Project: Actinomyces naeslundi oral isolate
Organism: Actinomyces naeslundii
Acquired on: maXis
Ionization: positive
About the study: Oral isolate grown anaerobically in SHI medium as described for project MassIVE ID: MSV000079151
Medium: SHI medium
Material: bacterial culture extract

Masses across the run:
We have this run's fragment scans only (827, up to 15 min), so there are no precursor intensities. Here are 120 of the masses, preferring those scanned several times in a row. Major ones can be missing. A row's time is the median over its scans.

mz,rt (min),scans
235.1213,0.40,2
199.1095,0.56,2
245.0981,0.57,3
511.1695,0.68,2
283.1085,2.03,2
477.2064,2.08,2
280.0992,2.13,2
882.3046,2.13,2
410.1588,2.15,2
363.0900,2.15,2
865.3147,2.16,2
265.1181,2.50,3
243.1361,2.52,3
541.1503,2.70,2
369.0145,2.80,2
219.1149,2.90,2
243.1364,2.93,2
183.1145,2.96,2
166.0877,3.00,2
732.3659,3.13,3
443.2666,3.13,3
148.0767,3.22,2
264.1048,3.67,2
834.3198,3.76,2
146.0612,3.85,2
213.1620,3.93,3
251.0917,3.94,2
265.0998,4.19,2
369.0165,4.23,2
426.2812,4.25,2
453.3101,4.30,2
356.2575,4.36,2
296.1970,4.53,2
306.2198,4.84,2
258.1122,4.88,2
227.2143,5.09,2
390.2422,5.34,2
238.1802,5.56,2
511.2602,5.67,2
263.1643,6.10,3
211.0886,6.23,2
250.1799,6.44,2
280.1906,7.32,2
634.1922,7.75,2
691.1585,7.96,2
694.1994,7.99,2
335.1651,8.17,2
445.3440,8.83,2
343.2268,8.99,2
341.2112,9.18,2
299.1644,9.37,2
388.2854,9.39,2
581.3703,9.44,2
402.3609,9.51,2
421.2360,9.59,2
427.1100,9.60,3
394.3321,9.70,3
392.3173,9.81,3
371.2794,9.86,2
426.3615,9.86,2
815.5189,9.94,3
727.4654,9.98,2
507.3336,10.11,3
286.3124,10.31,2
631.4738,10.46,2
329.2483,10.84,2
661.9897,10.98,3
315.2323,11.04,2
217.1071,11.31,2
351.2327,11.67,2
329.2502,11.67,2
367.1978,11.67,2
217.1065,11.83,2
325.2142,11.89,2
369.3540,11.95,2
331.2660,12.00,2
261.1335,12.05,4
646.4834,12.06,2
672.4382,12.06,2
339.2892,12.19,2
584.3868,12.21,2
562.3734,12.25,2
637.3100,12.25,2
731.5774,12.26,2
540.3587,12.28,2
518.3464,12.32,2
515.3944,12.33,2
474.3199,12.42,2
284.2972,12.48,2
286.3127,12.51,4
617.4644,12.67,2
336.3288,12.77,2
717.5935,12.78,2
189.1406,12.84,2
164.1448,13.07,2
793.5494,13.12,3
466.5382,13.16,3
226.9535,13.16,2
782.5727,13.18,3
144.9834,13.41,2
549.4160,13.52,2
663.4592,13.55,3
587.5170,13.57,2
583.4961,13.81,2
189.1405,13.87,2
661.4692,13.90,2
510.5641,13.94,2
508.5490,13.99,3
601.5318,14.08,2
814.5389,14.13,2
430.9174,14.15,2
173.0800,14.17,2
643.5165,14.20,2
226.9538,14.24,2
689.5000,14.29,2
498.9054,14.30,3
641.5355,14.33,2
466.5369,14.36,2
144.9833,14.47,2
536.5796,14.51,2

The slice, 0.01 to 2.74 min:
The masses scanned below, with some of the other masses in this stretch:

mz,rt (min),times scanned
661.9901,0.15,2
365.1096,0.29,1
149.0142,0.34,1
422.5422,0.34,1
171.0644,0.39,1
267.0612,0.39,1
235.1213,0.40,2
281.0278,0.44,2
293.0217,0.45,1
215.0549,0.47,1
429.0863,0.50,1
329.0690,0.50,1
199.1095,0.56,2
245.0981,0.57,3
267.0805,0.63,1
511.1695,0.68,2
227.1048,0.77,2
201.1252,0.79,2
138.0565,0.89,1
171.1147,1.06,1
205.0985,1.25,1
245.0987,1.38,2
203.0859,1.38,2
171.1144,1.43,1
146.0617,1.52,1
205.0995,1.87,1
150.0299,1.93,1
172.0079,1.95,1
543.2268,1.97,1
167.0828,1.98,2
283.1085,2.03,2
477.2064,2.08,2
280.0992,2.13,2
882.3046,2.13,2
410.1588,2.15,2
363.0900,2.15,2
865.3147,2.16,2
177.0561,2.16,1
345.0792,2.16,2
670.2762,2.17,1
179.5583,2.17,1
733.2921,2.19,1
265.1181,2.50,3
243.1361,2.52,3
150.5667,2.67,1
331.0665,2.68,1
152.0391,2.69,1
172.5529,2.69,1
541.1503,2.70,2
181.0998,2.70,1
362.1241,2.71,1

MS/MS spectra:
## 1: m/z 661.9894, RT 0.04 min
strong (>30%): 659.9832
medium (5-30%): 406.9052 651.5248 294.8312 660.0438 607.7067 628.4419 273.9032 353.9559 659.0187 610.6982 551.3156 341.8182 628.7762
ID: Reads as inorganic or metal-containing ion. Estimated probability 0.65.

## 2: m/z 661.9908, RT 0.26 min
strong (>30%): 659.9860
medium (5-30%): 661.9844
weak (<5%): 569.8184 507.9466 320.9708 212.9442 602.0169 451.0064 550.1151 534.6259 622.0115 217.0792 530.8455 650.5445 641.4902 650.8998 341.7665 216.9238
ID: Reads as inorganic or metal-containing ion. Estimated probability 0.65.

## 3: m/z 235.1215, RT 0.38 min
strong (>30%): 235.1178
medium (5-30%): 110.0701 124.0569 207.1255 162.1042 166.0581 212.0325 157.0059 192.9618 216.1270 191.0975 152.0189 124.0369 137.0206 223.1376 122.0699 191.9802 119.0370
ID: Ion formula probably C11H15N4O2+. This scan alone may not settle the call.

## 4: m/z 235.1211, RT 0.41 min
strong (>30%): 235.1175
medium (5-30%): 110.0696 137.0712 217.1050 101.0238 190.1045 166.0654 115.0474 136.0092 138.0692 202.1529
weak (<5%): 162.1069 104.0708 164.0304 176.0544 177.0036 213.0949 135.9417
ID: Ion formula probably C11H15N4O2+. This scan alone may not settle the call.

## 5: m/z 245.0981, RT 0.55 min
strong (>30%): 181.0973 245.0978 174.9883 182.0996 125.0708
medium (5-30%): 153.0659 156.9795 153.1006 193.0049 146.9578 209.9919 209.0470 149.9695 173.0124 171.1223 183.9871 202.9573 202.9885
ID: Ion formula probably C10H17N2O3S+. This scan alone may not settle the call. Some main peaks are unassigned, so the spectrum may be mixed.

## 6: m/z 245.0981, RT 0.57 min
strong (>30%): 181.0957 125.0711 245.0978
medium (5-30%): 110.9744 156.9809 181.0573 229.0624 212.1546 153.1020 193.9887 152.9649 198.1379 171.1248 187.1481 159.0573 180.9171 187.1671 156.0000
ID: C10H17N2O3S+; most likely C10H16N2O3S as [M+H]+. No structure assigned. This scan alone may not settle the call. Estimated probability 0.80.
Possible structures for C10H16N2O3S [M+H]+ (probability):
Cyclo(L-Pro-OMet), C[S+]([O-])CCC1NC(=O)C2CCCN2C1=O, p=0.44
none of these, p=0.56

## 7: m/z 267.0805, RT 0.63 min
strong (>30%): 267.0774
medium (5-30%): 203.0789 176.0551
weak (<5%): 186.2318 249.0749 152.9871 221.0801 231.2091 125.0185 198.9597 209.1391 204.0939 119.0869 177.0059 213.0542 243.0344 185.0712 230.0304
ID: Appears at about the same time as scan 6, and the two masses fit one molecule, C10H16N2O3S, as [M+H]+ there and [M+Na]+ here. That would make the ion C10H16N2NaO3S+.

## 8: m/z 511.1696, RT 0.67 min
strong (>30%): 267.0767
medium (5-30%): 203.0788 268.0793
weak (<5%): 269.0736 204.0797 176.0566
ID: Ion formula probably C20H32N4NaO6S2+. Estimated probability 0.88. Likely class: Carboxylic acids and derivatives.

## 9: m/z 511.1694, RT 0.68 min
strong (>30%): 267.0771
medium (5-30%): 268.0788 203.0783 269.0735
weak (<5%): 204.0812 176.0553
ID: Ion formula probably C20H32N4NaO6S2+. Estimated probability 0.88. Likely class: Carboxylic acids and derivatives.

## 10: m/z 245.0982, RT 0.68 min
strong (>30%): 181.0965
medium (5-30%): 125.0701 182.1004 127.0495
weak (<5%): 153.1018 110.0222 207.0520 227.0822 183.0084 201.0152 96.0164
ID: [M+H]+ of C10H16N2O3S; a weak lead is Cyclo(L-Pro-OMet), C[S+]([O-])CCC1NC(=O)C2CCCN2C1=O or something close to it. Estimated probability 0.59. Likely class: Carboxylic acids and derivatives.

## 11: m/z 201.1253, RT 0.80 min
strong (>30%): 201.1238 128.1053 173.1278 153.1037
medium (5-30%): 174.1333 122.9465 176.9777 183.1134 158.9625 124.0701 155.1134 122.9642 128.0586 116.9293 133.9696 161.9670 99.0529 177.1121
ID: Precursor loses H2O to 183.1134, CO to 173.1278. Ion formula probably C9H17N2O3+. This spectrum alone may not be enough to confirm it. Some main peaks are unassigned, so the spectrum may be mixed.

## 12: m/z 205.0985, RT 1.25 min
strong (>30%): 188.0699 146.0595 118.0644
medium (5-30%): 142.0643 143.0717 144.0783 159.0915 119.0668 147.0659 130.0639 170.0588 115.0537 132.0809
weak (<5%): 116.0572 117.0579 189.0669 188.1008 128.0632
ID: Precursor loses NH3 to 188.0699, CH2O2 to 159.0915. [M+H]+ of C11H12N2O2, probably Tryptophan, NC(Cc1c[nH]c2ccccc12)C(=O)O. This scan alone may not settle the call. Estimated probability 0.79.
Possible structures for C11H12N2O2 [M+H]+ (probability):
Tryptophan, NC(Cc1c[nH]c2ccccc12)C(=O)O, p=0.79
none of these, p=0.21

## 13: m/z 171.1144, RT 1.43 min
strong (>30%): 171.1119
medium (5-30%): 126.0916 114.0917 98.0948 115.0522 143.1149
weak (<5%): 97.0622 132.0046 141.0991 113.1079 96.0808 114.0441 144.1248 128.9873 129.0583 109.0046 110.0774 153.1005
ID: Precursor loses CH3NO to 126.0916, C2H5NO2 to 96.0808. Ion formula probably C8H15N2O2+.

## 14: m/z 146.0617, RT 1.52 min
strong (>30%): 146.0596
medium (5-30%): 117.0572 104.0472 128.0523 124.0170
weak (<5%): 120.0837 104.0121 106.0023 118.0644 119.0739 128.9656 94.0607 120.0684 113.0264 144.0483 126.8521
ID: Precursor loses CO to 118.0644, C3H6 to 104.0121. Composition C9H8NO+; not identified further.

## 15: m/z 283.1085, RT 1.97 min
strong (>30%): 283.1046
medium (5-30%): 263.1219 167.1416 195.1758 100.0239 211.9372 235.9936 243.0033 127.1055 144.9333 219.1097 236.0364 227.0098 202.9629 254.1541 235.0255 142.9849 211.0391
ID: Composition C14H16N2NaO3+; not identified further. This ion alone may not settle the call.

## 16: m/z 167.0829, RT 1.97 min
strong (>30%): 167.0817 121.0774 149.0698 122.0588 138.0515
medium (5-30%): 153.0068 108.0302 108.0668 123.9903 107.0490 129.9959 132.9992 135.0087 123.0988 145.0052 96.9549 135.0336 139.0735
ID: Precursor loses H2O to 149.0698, CH3NO to 122.0588. Ion formula probably C8H11N2O2+. This spectrum alone may not be enough to confirm it. Some main peaks are unassigned, so the spectrum may be mixed.

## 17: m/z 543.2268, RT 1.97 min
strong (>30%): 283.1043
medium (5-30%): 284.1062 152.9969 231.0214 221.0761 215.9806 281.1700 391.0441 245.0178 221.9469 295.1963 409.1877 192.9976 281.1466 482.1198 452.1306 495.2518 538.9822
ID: [2M+Na]+ of C14H16N2O3; a weak lead is cyclo(tyrosyl-prolyl), O=C1NC(Cc2ccc(O)cc2)C(=O)N2CCCC12 or something close to it. This ion alone may not settle the call. Estimated probability 0.57.

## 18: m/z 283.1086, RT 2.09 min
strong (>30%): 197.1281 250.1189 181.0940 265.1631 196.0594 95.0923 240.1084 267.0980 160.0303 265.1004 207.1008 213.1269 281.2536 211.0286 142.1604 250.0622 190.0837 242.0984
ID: Elutes with scan 17, and the two masses fit one molecule, C14H16N2O3, as [2M+Na]+ there and [M+Na]+ here. The ion is then C14H16N2NaO3+.

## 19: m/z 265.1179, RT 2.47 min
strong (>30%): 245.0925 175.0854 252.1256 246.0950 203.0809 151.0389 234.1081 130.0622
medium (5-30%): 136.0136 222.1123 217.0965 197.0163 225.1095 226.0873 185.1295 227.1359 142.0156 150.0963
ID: Ion formula probably C11H18N2NaO4+. This ion alone may not settle the call.

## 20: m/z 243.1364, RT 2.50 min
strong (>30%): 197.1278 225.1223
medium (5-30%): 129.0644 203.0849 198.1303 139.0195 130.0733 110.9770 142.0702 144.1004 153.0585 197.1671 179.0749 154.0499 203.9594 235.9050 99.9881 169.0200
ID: Precursor loses H2O to 225.1223, CH2O2 to 197.1278. Ion formula probably C11H19N2O4+. This scan alone may not settle the call. Estimated probability 0.77.

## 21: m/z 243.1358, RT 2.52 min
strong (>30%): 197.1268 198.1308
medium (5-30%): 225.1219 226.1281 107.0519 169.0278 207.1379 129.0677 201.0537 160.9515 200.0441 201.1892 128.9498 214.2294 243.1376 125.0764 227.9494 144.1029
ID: Precursor loses H2O to 225.1219, CH2O2 to 197.1268. Ion formula probably C11H19N2O4+. This scan alone may not settle the call. Estimated probability 0.79.

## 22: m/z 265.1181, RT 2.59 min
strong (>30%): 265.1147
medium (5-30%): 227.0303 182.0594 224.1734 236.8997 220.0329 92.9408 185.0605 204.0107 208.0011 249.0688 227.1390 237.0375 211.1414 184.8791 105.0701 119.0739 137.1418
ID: Ion formula probably C11H18N2NaO4+. This ion alone may not settle the call.

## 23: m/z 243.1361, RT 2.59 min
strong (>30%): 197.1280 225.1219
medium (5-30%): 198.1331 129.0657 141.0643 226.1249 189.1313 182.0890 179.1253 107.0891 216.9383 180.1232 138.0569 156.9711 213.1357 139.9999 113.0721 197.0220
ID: Precursor loses H2O to 225.1219, CH2O2 to 197.1280. Ion formula probably C11H19N2O4+. Estimated probability 0.89.

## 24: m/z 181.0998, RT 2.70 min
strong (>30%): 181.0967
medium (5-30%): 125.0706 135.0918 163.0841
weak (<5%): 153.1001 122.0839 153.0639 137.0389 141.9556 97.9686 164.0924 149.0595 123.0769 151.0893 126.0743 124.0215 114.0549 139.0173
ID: Precursor loses CH2O2 to 135.0918. Ion formula probably C9H13N2O2+. Possibly formed in the source. Estimated probability 0.90.

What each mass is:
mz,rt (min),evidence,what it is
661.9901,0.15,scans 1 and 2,probably an inorganic or metal-containing ion
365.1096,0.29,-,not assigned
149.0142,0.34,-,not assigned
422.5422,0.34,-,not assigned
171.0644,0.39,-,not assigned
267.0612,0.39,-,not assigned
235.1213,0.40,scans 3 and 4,tentatively C11H15N4O2+
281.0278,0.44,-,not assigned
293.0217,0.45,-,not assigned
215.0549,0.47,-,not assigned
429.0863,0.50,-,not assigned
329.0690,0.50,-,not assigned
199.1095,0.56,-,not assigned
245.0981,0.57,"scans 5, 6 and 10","tentatively Cyclo(L-Pro-OMet) or an isomer, C10H16N2O3S [M+H]+"
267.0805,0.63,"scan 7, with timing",probably [M+Na]+ of the molecule that gives 245.0981 (tentatively Cyclo(L-Pro-OMet) or an isomer)
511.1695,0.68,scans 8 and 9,tentatively C20H32N4NaO6S2+
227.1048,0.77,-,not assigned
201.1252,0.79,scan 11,tentatively C9H17N2O3+ (the spectrum may be mixed)
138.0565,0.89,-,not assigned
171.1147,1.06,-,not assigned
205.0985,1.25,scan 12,"likely Tryptophan, C11H12N2O2 [M+H]+"
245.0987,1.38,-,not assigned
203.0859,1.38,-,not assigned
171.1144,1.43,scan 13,tentatively C8H15N2O2+
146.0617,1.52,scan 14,probably C9H8NO+
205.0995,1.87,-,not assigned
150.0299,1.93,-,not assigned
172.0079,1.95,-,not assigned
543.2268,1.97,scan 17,"tentatively cyclo(tyrosyl-prolyl) or an isomer, C14H16N2O3 [2M+Na]+"
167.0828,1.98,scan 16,tentatively C8H11N2O2+ (the spectrum may be mixed)
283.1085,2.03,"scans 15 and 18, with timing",probably [M+Na]+ of the molecule that gives 543.2268 (tentatively cyclo(tyrosyl-prolyl) or an isomer)
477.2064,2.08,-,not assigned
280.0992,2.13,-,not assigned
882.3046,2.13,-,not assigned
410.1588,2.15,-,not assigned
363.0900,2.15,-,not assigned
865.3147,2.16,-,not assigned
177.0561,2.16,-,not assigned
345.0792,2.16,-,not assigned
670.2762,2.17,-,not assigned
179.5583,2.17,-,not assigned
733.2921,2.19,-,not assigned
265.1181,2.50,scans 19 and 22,tentatively C11H18N2NaO4+
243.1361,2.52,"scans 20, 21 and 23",tentatively C11H19N2O4+
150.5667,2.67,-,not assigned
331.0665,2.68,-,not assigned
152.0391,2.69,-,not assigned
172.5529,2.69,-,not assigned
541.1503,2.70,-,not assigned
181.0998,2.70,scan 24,tentatively C9H13N2O2+
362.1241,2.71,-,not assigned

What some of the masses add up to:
- At 0.57 min, 2 masses probably come from one molecule, tentatively Cyclo(L-Pro-OMet) or an isomer (C10H16N2O3S): 245.0981 [M+H]+ and 267.0805 [M+Na]+.
- At 1.97 min, 2 masses probably come from one molecule, tentatively cyclo(tyrosyl-prolyl) or an isomer (C14H16N2O3): 543.2268 [2M+Na]+ and 283.1085 [M+Na]+.